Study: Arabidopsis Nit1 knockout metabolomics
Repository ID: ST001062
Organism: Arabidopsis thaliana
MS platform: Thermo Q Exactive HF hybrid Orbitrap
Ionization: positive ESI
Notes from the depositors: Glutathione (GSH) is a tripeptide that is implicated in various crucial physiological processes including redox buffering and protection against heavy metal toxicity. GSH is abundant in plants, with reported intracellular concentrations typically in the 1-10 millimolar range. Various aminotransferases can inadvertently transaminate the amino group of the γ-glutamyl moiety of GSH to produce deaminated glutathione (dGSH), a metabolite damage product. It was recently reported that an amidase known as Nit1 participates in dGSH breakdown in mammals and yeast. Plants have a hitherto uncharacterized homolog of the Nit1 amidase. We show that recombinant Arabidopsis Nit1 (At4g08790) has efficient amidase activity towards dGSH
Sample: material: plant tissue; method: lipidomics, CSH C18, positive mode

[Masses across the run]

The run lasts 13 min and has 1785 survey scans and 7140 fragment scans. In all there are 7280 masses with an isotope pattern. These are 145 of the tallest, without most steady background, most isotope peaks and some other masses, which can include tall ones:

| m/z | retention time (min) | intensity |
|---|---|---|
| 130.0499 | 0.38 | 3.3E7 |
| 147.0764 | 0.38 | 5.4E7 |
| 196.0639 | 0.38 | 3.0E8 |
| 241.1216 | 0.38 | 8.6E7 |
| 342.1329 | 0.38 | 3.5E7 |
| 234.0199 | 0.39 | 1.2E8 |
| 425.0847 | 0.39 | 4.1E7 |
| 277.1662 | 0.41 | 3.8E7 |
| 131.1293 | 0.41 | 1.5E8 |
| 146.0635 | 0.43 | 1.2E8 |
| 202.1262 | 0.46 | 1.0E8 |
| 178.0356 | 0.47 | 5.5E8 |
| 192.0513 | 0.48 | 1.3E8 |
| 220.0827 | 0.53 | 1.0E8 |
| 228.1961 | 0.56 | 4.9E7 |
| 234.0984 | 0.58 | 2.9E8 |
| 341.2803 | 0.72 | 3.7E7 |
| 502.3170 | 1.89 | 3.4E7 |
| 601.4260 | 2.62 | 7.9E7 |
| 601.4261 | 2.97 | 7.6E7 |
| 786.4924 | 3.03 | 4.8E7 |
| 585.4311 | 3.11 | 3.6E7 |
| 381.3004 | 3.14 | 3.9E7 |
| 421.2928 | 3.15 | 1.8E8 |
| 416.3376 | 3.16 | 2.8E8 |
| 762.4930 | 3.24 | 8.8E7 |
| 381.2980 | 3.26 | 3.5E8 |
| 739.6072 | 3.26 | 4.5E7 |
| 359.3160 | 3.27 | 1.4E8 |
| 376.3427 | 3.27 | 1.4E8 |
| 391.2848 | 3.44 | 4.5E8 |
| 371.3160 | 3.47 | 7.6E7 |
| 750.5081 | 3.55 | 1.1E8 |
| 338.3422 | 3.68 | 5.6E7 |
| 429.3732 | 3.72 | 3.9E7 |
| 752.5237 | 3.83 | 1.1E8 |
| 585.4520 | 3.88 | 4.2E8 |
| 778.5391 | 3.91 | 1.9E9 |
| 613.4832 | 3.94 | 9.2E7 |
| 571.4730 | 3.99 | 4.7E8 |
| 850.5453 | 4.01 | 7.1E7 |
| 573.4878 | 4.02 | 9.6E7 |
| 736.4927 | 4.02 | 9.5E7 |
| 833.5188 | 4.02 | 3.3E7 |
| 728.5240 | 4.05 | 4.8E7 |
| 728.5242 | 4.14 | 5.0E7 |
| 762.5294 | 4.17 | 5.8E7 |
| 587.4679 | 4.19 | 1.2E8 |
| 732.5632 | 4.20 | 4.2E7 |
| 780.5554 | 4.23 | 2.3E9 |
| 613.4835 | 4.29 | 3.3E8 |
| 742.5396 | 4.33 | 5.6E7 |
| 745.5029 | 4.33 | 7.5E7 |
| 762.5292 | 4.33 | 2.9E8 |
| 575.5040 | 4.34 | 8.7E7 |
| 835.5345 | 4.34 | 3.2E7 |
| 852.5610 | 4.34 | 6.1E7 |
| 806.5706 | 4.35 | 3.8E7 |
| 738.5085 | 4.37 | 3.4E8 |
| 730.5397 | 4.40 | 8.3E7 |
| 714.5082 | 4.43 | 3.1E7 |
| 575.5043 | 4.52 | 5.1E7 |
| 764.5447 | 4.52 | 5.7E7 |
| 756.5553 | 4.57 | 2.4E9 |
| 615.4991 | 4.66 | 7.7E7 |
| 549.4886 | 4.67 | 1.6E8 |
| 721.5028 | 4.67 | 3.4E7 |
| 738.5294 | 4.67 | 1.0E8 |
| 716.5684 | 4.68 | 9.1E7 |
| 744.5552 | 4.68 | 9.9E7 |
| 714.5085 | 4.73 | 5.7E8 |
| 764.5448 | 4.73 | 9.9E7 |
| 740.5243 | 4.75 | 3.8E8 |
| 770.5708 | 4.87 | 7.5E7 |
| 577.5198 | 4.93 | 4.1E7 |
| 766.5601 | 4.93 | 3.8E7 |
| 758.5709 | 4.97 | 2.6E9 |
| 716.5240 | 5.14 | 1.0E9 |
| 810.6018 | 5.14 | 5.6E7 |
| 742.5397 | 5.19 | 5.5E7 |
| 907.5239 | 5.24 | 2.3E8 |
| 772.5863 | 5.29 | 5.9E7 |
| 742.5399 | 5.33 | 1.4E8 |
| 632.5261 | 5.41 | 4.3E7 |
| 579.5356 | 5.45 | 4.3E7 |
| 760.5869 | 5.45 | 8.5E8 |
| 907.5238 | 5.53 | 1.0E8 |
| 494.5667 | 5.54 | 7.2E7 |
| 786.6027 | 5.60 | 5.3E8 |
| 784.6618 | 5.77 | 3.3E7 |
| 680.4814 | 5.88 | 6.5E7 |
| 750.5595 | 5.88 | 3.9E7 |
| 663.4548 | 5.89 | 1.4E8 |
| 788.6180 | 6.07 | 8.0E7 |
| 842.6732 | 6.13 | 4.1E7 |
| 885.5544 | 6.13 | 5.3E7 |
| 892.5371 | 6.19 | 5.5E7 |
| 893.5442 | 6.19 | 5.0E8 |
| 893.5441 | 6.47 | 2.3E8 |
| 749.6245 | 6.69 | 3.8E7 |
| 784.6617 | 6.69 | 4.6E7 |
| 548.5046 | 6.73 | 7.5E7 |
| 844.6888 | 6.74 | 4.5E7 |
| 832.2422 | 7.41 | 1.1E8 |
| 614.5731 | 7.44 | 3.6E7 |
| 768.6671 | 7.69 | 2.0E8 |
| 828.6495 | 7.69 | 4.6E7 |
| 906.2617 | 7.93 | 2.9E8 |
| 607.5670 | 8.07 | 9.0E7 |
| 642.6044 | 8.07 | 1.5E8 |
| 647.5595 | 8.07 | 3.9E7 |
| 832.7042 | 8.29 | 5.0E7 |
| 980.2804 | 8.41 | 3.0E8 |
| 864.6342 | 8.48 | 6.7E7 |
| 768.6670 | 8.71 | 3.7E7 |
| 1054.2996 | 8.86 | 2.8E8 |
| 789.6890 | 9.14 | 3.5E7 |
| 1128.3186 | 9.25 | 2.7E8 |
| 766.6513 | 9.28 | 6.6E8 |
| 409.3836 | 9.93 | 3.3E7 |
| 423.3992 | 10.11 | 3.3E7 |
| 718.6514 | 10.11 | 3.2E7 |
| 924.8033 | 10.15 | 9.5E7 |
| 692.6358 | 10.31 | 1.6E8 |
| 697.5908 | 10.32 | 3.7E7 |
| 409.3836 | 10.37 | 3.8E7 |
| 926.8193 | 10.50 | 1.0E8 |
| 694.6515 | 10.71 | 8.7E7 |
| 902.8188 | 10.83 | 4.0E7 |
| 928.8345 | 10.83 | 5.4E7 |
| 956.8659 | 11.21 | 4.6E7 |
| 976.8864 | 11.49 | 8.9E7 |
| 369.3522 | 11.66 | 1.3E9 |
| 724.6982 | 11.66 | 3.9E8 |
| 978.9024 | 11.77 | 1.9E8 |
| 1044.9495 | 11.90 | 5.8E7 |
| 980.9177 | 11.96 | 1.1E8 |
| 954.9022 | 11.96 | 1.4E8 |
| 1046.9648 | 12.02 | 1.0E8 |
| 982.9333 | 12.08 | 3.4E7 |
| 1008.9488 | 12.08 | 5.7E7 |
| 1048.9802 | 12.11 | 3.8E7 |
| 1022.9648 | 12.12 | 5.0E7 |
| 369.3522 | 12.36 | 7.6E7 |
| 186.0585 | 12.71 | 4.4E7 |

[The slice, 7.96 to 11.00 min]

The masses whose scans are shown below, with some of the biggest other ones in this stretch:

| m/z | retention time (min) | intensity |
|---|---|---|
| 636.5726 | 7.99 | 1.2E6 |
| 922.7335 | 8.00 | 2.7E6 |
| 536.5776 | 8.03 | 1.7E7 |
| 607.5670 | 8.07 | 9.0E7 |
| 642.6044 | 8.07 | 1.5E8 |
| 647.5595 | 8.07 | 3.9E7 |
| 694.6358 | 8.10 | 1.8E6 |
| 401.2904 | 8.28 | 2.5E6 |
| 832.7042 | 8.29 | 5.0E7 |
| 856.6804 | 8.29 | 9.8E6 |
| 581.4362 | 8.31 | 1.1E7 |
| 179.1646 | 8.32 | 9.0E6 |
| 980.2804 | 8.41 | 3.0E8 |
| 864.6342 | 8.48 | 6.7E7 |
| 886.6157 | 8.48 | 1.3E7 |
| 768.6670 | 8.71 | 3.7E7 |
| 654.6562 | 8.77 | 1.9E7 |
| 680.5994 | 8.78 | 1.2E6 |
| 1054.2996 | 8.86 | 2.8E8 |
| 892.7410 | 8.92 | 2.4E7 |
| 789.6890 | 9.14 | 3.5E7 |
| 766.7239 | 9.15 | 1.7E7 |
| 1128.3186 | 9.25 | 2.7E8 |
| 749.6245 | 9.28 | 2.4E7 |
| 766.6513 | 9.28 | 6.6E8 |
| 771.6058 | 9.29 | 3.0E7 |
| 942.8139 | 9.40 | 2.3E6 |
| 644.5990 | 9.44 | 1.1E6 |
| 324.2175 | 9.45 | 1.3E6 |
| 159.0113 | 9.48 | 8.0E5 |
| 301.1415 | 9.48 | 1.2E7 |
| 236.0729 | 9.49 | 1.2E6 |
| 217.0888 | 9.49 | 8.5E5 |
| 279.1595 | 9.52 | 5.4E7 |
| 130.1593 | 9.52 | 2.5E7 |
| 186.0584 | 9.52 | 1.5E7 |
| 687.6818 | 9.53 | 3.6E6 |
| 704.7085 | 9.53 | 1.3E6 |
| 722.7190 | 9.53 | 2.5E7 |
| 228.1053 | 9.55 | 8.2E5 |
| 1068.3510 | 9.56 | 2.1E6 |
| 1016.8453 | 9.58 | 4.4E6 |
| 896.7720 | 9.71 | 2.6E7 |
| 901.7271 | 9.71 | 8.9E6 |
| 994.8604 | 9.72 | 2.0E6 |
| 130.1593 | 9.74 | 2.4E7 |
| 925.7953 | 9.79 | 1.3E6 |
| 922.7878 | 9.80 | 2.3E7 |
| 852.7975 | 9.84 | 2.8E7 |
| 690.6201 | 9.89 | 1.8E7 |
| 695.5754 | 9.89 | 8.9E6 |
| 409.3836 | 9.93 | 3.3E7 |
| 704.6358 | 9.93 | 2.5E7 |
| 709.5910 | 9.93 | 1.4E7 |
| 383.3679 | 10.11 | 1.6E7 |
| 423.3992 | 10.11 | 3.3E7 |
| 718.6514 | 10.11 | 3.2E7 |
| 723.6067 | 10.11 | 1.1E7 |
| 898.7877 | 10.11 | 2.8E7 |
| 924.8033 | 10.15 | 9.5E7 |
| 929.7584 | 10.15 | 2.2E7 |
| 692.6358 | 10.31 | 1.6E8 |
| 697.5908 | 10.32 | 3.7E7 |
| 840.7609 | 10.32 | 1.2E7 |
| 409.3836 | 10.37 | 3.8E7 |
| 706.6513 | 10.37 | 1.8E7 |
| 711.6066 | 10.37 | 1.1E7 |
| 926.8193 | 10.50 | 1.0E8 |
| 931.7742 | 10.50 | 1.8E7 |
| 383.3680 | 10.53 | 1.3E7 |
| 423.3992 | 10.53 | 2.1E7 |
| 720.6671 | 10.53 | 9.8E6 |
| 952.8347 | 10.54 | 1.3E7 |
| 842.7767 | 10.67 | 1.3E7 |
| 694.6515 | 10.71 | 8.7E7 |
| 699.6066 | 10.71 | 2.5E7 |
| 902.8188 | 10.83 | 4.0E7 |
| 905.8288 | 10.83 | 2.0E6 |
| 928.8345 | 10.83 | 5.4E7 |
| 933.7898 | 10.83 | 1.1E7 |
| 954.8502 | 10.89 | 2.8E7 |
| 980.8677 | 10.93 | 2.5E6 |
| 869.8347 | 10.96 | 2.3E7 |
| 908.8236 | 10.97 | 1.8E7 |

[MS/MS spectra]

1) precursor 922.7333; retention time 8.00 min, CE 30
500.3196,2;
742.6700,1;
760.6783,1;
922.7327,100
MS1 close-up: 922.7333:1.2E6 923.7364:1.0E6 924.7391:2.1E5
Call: C52H101NNaO10+; most likely C52H101NO10 as [M+Na]+. No structure assigned. Likely class: Sphingolipids.
Assigned peaks: 922.7327: precursor; 760.6783: C46H91NNaO5+; 742.6700: C46H89NNaO4+; 500.3196: C24H47NNaO8+

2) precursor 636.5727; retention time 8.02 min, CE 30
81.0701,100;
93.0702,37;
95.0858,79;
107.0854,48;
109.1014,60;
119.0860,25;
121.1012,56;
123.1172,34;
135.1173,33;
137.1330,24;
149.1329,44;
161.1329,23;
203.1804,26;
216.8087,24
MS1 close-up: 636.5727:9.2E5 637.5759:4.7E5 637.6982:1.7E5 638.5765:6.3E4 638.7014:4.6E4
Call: C43H74NO2+; most likely C43H70O2 as [M+NH4]+. No structure assigned.
Assigned peaks: 203.1804: C15H23+; 161.1329: C12H17+; 149.1329: C11H17+; 137.1330: C10H17+; 135.1173: C10H15+; 123.1172: C9H15+; 119.0860: C9H11+; 109.1014: C8H13+; 107.0854: C8H11+; 95.0858: C7H11+; 93.0702: C7H9+; 81.0701: C6H9+

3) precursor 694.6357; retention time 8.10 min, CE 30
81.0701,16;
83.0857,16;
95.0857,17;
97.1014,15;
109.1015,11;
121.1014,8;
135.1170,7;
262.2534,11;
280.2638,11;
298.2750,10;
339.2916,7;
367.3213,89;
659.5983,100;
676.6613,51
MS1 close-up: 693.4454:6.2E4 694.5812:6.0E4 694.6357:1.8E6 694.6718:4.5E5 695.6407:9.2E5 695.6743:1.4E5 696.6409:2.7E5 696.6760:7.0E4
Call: Fragments are those of a diacylglycerol. Mass fits DG 20:1_20:1, C43H80O5, as [M+NH4]+.
Assigned peaks: 659.5983: C43H79O4+ (loss of H2O + NH3); 367.3213: C23H43O3+; 298.2750: C18H36NO2+; 280.2638: C18H34NO+; 262.2534: C18H32N+; 135.1170: C10H15+; 109.1015: C8H13+; 97.1014: C7H13+; 95.0857: C7H11+; 83.0857: C6H11+; 81.0701: C6H9+

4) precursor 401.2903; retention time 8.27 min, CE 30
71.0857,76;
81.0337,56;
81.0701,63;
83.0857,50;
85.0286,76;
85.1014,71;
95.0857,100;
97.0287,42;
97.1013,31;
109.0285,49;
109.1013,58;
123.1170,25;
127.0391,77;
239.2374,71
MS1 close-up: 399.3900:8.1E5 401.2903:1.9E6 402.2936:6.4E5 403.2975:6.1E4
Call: Composition C22H41O6+; not identified further.
Assigned peaks: 239.2374: C16H31O+; 127.0391: C6H7O3+; 123.1170: C9H15+; 109.1013: C8H13+; 109.0285: C6H5O2+; 97.1013: C7H13+; 97.0287: C5H5O2+; 95.0857: C7H11+; 85.1014: C6H13+; 85.0286: C4H5O2+; 83.0857: C6H11+; 81.0701: C6H9+; 81.0337: C5H5O+; 71.0857: C5H11+

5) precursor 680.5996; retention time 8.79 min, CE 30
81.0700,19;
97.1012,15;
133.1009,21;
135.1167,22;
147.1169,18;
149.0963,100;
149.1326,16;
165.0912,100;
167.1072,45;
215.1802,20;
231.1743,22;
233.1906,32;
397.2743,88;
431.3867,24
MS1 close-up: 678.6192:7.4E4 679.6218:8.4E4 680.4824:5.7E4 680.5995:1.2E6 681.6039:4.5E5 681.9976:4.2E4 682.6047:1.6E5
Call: C45H78NO3+; most likely C45H74O3 as [M+NH4]+. No structure assigned.
Assigned peaks: 397.2743: C26H37O3+; 233.1906: C16H25O+; 231.1743: C16H23O+; 215.1802: C16H23+; 167.1072: C10H15O2+; 165.0912: C10H13O2+; 149.1326: C11H17+; 149.0963: C10H13O+; 147.1169: C11H15+; 135.1167: C10H15+; 133.1009: C10H13+; 97.1012: C7H13+; 81.0700: C6H9+
Candidates for C45H74O3 [M+NH4]+, with the chance of each: 12% CCC=CCC=CCC=CCCCCCC(=O)Oc1c(C)c(C)c2c(c1C)CCC(C)(CCCC(C)CCCC(C)CCCC(C)C)O2 (in silico); 5% C=CCC#CCCCCCCCCCCC(=O)Oc1c(C)c(C)c2c(c1C)CCC(C)(CCCCCCCCCCCCCCCC)O2 (in silico); 83% none of these

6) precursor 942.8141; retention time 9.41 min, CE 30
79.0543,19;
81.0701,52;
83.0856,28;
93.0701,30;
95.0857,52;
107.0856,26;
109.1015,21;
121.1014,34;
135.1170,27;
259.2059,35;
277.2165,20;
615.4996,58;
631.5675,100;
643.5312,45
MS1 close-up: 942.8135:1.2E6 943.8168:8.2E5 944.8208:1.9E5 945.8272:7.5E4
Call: Formula C59H104O7 ([M+NH4]+), rings plus double bonds: 8. No structure assigned.
Assigned peaks: 643.5312: C41H71O5+; 631.5675: C41H75O4+; 615.4996: C39H67O5+; 277.2165: C18H29O2+; 259.2059: C18H27O+; 135.1170: C10H15+; 109.1015: C8H13+; 107.0856: C8H11+; 95.0857: C7H11+; 93.0701: C7H9+; 83.0856: C6H11+; 81.0701: C6H9+; 79.0543: C6H7+

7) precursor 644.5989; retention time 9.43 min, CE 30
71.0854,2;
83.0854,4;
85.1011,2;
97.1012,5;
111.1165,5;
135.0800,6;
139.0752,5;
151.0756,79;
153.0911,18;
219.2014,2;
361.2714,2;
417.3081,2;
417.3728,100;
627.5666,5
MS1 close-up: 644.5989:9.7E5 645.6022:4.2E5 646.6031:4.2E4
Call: Composition C42H78NO3+; not identified further.
Assigned peaks: 417.3728: C28H49O2+; 153.0911: C9H13O2+; 151.0756: C9H11O2+; 139.0752: C8H11O2+; 135.0800: C9H11O+; 111.1165: C8H15+; 97.1012: C7H13+; 83.0854: C6H11+

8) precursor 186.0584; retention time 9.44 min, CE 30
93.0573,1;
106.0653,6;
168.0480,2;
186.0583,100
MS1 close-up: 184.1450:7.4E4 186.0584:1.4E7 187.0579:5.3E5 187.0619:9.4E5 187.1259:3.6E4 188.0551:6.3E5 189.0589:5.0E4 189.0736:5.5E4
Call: Tentative composition C8H12NO2S+. This spectrum alone may not be enough to confirm it.
Assigned peaks: 186.0583: precursor; 168.0480: C8H10NOS+ (loss of H2O); 106.0653: C7H8N+ (loss of CH4O2S); 93.0573: C6H7N+•

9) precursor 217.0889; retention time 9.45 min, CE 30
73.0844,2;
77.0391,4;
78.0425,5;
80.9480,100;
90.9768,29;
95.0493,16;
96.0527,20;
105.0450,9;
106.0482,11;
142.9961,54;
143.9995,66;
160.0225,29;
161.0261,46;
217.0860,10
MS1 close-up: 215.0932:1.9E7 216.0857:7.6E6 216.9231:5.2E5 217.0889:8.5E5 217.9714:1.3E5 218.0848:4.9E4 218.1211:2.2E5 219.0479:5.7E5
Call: Losses from the precursor: C4H8 to 161.0261. By mass alone: 95.0493 C6H7O+. No formula scored well. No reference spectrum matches.

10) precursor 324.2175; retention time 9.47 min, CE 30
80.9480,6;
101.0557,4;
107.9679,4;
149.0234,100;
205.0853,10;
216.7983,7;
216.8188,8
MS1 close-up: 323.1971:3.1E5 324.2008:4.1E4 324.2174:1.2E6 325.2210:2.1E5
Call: C18H30NO4+; most likely C18H26O4 as [M+NH4]+. No structure assigned. Likely class: Benzene and substituted derivatives.
Assigned peaks: 149.0234: C8H5O3+
Candidates for C18H26O4 [M+NH4]+, with the chance of each: 12% 1-O-butyl 2-O-hexyl benzene-1,2-dicarboxylate, CCCCCCOC(=O)c1ccccc1C(=O)OCCCC; 88% none of these

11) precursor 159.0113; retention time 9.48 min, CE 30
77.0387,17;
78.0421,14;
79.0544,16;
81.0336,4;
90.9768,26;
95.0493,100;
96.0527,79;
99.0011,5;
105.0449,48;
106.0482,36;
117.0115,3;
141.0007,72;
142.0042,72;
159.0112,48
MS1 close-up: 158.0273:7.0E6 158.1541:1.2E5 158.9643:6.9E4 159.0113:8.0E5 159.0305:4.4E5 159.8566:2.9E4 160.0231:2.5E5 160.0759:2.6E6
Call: Best structure, with high confidence: Benzenesulfonic acid, O=S(=O)(O)c1ccccc1 (C6H6O3S, [M+H]+). Some main peaks are unassigned, so the spectrum may be mixed.

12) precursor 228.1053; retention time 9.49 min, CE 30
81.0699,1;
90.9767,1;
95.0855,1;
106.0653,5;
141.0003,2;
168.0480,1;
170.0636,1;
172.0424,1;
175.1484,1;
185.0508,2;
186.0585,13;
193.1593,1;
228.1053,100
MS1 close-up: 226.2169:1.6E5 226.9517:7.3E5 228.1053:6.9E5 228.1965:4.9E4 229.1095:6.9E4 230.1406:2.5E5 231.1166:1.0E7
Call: Losses from the precursor: C3H6 to 186.0585. Tentative formulas, best first: C11H18NO2S+ 0.68. If right, neutral C11H17NO2S, [M+H]+. Under C11H18NO2S+: assigned ions: 186.0585 C8H12NO2S+, 172.0424 C7H10NO2S+, 170.0636 C8H12NOS+, 168.0480 C8H10NOS+, 141.0003 C6H5O2S+, 106.0653 C7H8N+, 95.0855 C7H11+, 81.0699 C6H9+. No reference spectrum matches.

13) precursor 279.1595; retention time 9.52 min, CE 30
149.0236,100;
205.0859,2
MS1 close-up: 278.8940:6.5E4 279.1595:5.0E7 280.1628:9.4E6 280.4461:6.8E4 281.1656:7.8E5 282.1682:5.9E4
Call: Tentatively Dibutyl phthalate, CCCCOC(=O)c1ccccc1C(=O)OCCCC or a related isomer (C16H22O4, [M+H]+). Likely class: Benzene and substituted derivatives.
Assigned peaks: 149.0236: C8H5O3+
Candidates for C16H22O4 [M+H]+, with the chance of each: 44% Dibutyl phthalate, CCCCOC(=O)c1ccccc1C(=O)OCCCC; 7% Diisobutyl phthalate, CC(C)COC(=O)c1ccccc1C(=O)OCC(C)C; 5% Octyl hydrogen phthalate, CCCCCCCCOC(=O)c1ccccc1C(=O)O; 4% MEHP, CCCCC(CC)COC(=O)c1ccccc1C(=O)O; 40% none of these

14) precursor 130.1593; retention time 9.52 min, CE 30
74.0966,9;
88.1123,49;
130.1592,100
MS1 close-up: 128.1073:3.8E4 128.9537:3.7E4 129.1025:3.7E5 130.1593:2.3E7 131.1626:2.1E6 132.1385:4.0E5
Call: Composition C8H20N+; not identified further. Likely class: Organonitrogen compounds.
Assigned peaks: 130.1592: precursor; 88.1123: C5H14N+ (loss of C3H6); 74.0966: C4H12N+ (loss of C4H8)

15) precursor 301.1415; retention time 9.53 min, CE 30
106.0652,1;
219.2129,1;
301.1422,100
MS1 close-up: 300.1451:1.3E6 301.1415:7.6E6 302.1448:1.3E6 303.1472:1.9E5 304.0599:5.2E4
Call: Composition C16H22NaO4+; not identified further. This scan alone may not settle the call.

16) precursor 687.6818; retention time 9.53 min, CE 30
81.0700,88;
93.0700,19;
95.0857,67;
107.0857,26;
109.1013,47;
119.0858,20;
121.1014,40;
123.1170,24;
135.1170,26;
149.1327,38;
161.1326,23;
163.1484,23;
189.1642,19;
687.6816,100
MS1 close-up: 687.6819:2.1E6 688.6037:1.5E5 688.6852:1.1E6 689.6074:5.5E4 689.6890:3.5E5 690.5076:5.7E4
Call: Formula only (level 4): C50H86, [M+H]+.
Assigned peaks: 687.6816: precursor; 189.1642: C14H21+; 163.1484: C12H19+; 161.1326: C12H17+; 149.1327: C11H17+; 135.1170: C10H15+; 123.1170: C9H15+; 119.0858: C9H11+; 109.1013: C8H13+; 107.0857: C8H11+; 95.0857: C7H11+; 93.0700: C7H9+; 81.0700: C6H9+

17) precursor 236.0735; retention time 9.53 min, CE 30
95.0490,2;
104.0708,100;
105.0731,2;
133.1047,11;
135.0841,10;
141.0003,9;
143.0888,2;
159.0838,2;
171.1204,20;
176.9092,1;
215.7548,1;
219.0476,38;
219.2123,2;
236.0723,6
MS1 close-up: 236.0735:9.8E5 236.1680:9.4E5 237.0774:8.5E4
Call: Tentative composition C12H14NO2S+. This spectrum alone may not be enough to confirm it.
Assigned peaks: 236.0723: precursor; 219.0476: C12H11O2S+ (loss of NH3); 141.0003: C6H5O2S+ (loss of C6H9N)

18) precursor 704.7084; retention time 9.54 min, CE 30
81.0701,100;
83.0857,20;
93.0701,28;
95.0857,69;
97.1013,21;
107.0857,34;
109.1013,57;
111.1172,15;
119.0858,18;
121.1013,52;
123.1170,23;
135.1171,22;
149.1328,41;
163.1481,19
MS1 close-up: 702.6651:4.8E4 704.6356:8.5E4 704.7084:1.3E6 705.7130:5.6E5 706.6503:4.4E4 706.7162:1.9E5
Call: Appears at about the same time as scan 16, and the two masses fit one molecule, C50H86, as [M+H]+ there and [M+NH4]+ here. Without that clue: Tentative formulas, best first: C50H90N+ 0.87. If right, neutral C50H86, [M+NH4]+. Under C50H90N+: assigned ions: 163.1481 C12H19+, 149.1328 C11H17+, 135.1171 C10H15+, 123.1170 C9H15+, 119.0858 C9H11+, 111.1172 C8H15+, 109.1013 C8H13+, 107.0857 C8H11+, 97.1013 C7H13+, 95.0857 C7H11+, 93.0701 C7H9+, 83.0857 C6H11+, 81.0701 C6H9+. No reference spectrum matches.

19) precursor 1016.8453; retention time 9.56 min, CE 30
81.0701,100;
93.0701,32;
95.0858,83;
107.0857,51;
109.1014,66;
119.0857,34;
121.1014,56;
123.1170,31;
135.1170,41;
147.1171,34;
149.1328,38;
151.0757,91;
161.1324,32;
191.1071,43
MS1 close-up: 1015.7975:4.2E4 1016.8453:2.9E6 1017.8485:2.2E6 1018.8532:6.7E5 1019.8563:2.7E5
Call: By mass alone: 161.1324 C12H17+, 151.0757 C9H11O2+, 149.1328 C11H17+, 147.1171 C11H15+, 135.1170 C10H15+, 123.1170 C9H15+, 119.0857 C9H11+, 109.1014 C8H13+, 107.0857 C8H11+, 95.0858 C7H11+, 93.0701 C7H9+, 81.0701 C6H9+. No formula scored well. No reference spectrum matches.

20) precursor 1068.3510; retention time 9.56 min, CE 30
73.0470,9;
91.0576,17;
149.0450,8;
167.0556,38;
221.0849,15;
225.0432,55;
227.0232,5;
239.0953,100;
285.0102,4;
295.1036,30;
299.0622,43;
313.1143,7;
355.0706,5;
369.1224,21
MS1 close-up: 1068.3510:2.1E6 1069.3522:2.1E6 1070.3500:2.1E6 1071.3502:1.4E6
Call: Likely siloxane background ion.

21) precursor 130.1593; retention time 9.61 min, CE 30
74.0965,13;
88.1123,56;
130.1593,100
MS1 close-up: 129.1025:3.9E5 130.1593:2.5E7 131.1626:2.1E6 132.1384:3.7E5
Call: Composition C8H20N+; not identified further. Likely class: Organonitrogen compounds.
Assigned peaks: 130.1593: precursor; 88.1123: C5H14N+ (loss of C3H6); 74.0965: C4H12N+ (loss of C4H8)

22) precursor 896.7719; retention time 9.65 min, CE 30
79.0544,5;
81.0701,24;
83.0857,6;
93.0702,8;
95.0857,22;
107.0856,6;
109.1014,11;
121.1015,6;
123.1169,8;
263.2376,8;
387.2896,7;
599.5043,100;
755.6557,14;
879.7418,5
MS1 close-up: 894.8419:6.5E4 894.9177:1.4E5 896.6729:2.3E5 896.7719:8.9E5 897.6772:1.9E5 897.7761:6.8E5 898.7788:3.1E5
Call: Level 3: TG 54:6 | C57H98O6 | [M+NH4]+.
Assigned peaks: 755.6557: C49H87O5+; 599.5043: C39H67O4+; 387.2896: C25H39O3+; 263.2376: C18H31O+; 123.1169: C9H15+; 109.1014: C8H13+; 107.0856: C8H11+; 95.0857: C7H11+; 93.0702: C7H9+; 83.0857: C6H11+; 81.0701: C6H9+; 79.0544: C6H7+

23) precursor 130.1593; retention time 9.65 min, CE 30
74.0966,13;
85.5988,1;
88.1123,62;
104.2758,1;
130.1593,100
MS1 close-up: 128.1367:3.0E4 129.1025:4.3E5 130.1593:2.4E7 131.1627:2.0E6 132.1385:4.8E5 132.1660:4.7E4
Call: Composition C8H20N+; not identified further. Likely class: Organonitrogen compounds.
Assigned peaks: 130.1593: precursor; 88.1123: C5H14N+ (loss of C3H6); 74.0966: C4H12N+ (loss of C4H8)

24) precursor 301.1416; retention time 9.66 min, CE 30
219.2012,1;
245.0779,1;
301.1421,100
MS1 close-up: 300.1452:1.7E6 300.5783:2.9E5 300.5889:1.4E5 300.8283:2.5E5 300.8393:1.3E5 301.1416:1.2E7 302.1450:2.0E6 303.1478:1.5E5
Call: Composition C16H22NaO4+; not identified further. This scan alone may not settle the call.

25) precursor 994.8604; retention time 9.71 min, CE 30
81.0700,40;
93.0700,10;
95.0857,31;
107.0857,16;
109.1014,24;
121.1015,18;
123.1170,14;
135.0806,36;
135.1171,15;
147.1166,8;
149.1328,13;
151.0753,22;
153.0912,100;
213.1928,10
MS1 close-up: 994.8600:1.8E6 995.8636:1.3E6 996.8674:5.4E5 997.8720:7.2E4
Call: By mass alone: 153.0912 C9H13O2+, 149.1328 C11H17+, 147.1166 C11H15+, 135.1171 C10H15+, 135.0806 C9H11O+, 123.1170 C9H15+, 109.1014 C8H13+, 107.0857 C8H11+, 95.0857 C7H11+, 93.0700 C7H9+, 81.0700 C6H9+. No formula scored well. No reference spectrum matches.

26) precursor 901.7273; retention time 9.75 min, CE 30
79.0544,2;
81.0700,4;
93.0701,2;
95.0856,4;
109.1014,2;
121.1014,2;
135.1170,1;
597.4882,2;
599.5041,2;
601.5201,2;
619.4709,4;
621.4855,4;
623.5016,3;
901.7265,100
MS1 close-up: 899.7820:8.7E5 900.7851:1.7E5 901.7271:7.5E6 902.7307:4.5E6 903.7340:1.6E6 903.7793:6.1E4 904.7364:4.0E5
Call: Appears at about the same time as scan 22, and the two masses fit one molecule, C57H98O6, as [M+NH4]+ there and [M+Na]+ here. The ion is then C57H98NaO6+.
Assigned peaks: 901.7265: precursor; 623.5016: C39H68NaO4+; 621.4855: C39H66NaO4+; 619.4709: C39H64NaO4+; 601.5201: C39H69O4+; 599.5041: C39H67O4+; 135.1170: C10H15+; 109.1014: C8H13+; 95.0856: C7H11+; 93.0701: C7H9+; 81.0700: C6H9+; 79.0544: C6H7+

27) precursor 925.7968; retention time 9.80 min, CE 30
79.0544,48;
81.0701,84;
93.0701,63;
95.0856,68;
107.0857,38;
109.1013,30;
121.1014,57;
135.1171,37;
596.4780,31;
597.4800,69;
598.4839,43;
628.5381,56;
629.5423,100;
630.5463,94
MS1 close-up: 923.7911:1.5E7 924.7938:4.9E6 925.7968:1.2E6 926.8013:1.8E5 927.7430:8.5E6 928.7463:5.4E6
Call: By mass alone: 135.1171 C10H15+, 109.1013 C8H13+, 107.0857 C8H11+, 95.0856 C7H11+, 93.0701 C7H9+, 81.0701 C6H9+, 79.0544 C6H7+. No formula scored well. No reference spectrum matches. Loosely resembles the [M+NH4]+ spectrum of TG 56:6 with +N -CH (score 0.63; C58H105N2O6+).

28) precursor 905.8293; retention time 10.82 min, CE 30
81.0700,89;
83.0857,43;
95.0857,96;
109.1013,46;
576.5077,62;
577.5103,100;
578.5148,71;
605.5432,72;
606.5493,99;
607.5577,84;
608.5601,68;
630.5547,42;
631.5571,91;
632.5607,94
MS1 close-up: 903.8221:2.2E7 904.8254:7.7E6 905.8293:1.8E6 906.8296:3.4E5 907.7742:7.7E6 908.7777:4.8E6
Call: By mass alone: 109.1013 C8H13+, 95.0857 C7H11+, 83.0857 C6H11+, 81.0700 C6H9+. No formula scored well. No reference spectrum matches.

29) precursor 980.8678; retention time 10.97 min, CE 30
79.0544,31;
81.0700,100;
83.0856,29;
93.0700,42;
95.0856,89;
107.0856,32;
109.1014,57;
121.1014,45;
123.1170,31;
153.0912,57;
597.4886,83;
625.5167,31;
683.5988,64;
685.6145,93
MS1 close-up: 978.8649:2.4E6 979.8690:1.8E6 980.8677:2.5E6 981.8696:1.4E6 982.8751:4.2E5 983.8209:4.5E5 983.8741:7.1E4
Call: Level 3: TG 60:6 | C63H110O6 | [M+NH4]+.
Assigned peaks: 685.6145: C45H81O4+; 683.5988: C45H79O4+; 597.4886: C39H65O4+; 153.0912: C9H13O2+; 123.1170: C9H15+; 109.1014: C8H13+; 107.0856: C8H11+; 95.0856: C7H11+; 93.0700: C7H9+; 83.0856: C6H11+; 81.0700: C6H9+; 79.0544: C6H7+

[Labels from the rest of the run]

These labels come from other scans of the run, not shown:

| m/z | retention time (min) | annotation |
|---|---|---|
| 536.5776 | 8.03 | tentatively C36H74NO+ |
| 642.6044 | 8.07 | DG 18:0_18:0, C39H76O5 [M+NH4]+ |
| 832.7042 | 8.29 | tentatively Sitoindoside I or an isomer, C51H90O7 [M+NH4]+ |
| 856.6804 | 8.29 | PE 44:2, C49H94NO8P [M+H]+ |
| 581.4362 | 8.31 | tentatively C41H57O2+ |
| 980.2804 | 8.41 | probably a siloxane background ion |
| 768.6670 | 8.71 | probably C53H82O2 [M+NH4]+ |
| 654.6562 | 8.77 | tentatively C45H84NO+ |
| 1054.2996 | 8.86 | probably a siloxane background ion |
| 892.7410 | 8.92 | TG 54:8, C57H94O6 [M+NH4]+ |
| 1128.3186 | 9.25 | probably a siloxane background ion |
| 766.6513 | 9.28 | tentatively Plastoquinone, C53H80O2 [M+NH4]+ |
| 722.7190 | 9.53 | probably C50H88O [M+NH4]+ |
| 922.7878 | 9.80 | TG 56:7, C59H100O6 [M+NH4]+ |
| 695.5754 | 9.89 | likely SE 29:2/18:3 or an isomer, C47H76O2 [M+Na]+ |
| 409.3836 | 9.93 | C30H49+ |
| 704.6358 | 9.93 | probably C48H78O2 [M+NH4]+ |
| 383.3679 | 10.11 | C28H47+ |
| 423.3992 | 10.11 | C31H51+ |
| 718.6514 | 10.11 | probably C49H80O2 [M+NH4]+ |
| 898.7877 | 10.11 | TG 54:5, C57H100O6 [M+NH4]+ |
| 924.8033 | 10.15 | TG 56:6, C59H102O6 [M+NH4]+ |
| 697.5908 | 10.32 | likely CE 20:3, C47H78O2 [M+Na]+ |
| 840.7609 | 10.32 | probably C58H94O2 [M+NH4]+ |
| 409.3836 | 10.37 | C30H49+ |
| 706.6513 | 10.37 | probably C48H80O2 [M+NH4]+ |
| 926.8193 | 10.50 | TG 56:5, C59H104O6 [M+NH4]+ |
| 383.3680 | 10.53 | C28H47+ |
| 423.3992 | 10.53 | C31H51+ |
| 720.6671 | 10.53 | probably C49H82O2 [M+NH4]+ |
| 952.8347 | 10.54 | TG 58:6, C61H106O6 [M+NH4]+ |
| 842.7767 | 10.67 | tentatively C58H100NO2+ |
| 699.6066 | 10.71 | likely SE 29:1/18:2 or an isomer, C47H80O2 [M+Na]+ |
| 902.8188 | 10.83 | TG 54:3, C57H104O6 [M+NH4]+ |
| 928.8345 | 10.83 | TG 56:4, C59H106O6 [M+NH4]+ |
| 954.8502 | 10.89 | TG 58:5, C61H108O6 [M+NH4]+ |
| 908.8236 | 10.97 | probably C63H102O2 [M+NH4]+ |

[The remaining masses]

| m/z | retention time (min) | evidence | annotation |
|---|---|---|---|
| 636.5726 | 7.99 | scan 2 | probably C43H70O2 [M+NH4]+ |
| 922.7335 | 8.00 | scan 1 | probably C52H101NO10 [M+Na]+ |
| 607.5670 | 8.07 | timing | probably [M+H-H2O]+ of the molecule that gives 642.6044 (DG 18:0_18:0) |
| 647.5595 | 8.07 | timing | probably [M+Na]+ of the molecule that gives 642.6044 (DG 18:0_18:0) |
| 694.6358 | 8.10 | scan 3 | DG 20:1_20:1, C43H80O5 [M+NH4]+ |
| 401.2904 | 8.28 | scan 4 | C22H41O6+ |
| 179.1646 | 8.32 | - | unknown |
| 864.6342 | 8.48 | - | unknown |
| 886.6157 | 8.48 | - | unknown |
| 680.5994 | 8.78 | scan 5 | probably C45H74O3 [M+NH4]+ |
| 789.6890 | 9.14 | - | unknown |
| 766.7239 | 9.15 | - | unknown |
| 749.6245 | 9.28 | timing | probably [M+H]+ of the molecule that gives 766.6513 (tentatively Plastoquinone) |
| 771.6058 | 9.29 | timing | probably [M+Na]+ of the molecule that gives 766.6513 (tentatively Plastoquinone) |
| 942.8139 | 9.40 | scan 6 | probably C59H104O7 [M+NH4]+ |
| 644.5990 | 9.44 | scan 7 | C42H78NO3+ |
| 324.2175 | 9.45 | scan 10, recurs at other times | probably C18H26O4 [M+NH4]+ (perhaps background, or a peak's tail) |
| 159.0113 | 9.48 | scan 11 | likely Benzenesulfonic acid, C6H6O3S [M+H]+ (the spectrum may be mixed), usually a lab contaminant |
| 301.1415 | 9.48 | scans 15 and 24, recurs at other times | probably C16H22NaO4+ (perhaps background, or a peak's tail) |
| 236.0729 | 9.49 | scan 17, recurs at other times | tentatively C12H14NO2S+ (perhaps background, or a peak's tail) |
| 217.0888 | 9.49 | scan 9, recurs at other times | unknown (perhaps background, or a peak's tail) |
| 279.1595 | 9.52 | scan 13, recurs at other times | tentatively Dibutyl phthalate or an isomer, C16H22O4 [M+H]+, usually a lab contaminant (perhaps background, or a peak's tail) |
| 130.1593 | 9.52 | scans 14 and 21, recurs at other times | C8H20N+ (perhaps background, or a peak's tail) |
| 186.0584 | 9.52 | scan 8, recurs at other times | tentatively C8H12NO2S+ (perhaps background, or a peak's tail) |
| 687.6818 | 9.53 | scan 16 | probably C50H86 [M+H]+ |
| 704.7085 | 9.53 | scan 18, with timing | probably [M+NH4]+ of the molecule that gives 687.6818 (C50H86) |
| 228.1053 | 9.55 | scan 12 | unknown |
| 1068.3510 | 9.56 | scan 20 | probably a siloxane background ion |
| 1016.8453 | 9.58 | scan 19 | unknown |
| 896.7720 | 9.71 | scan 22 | TG 54:6, C57H98O6 [M+NH4]+ |
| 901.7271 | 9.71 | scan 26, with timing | probably [M+Na]+ of the molecule that gives 896.7720 (TG 54:6) |
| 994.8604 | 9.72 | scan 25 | unknown |
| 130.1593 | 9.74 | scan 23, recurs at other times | C8H20N+ (perhaps background, or a peak's tail) |
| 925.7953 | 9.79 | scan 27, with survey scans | probably an isotope peak of 922.7878 |
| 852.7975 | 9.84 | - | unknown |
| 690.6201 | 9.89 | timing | probably [M+NH4]+ of the molecule that gives 695.5754 (likely SE 29:2/18:3 or an isomer) |
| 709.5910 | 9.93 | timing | probably [M+Na]+ of the molecule that gives 704.6358 (C48H78O2) |
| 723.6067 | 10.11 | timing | probably [M+Na]+ of the molecule that gives 718.6514 (C49H80O2) |
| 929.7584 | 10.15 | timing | probably [M+Na]+ of the molecule that gives 924.8033 (TG 56:6) |
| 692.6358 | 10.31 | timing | probably [M+NH4]+ of the molecule that gives 697.5908 (likely CE 20:3) |
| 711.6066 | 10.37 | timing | probably [M+Na]+ of the molecule that gives 706.6513 (C48H80O2) |
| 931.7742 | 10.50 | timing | probably [M+Na]+ of the molecule that gives 926.8193 (TG 56:5) |
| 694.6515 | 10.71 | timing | probably [M+NH4]+ of the molecule that gives 699.6066 (likely SE 29:1/18:2 or an isomer) |
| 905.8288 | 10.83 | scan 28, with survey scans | probably an isotope peak of 902.8188 |
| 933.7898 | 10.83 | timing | probably [M+Na]+ of the molecule that gives 928.8345 (TG 56:4) |
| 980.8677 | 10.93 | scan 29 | TG 60:6, C63H110O6 [M+NH4]+ |
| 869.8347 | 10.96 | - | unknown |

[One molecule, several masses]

- At 8.07 min, 3 masses probably come from one molecule, DG 18:0_18:0 (C39H76O5): 642.6044 [M+NH4]+, 647.5595 [M+Na]+ and 607.5670 [M+H-H2O]+.
- At 9.28 min, 3 masses probably come from one molecule, tentatively Plastoquinone (C53H80O2): 766.6513 [M+NH4]+, 749.6245 [M+H]+ and 771.6058 [M+Na]+.
- At 9.53 min, 2 masses probably come from one molecule, C50H86: 687.6818 [M+H]+ and 704.7085 [M+NH4]+.
- At 9.71 min, 2 masses probably come from one molecule, TG 54:6 (C57H98O6): 896.7720 [M+NH4]+ and 901.7271 [M+Na]+.
- At 9.89 min, 2 masses probably come from one molecule, likely SE 29:2/18:3 or an isomer (C47H76O2): 695.5754 [M+Na]+ and 690.6201 [M+NH4]+.
- At 9.93 min, 2 masses probably come from one molecule, C48H78O2: 704.6358 [M+NH4]+ and 709.5910 [M+Na]+.
- At 10.11 min, 2 masses probably come from one molecule, C49H80O2: 718.6514 [M+NH4]+ and 723.6067 [M+Na]+.
- At 10.15 min, 2 masses probably come from one molecule, TG 56:6 (C59H102O6): 924.8033 [M+NH4]+ and 929.7584 [M+Na]+.
- At 10.32 min, 2 masses probably come from one molecule, likely CE 20:3 (C47H78O2): 697.5908 [M+Na]+ and 692.6358 [M+NH4]+.
- At 10.37 min, 2 masses probably come from one molecule, C48H80O2: 706.6513 [M+NH4]+ and 711.6066 [M+Na]+.
- At 10.50 min, 2 masses probably come from one molecule, TG 56:5 (C59H104O6): 926.8193 [M+NH4]+ and 931.7742 [M+Na]+.
- At 10.71 min, 2 masses probably come from one molecule, likely SE 29:1/18:2 or an isomer (C47H80O2): 699.6066 [M+Na]+ and 694.6515 [M+NH4]+.
- At 10.83 min, 2 masses probably come from one molecule, TG 56:4 (C59H106O6): 928.8345 [M+NH4]+ and 933.7898 [M+Na]+.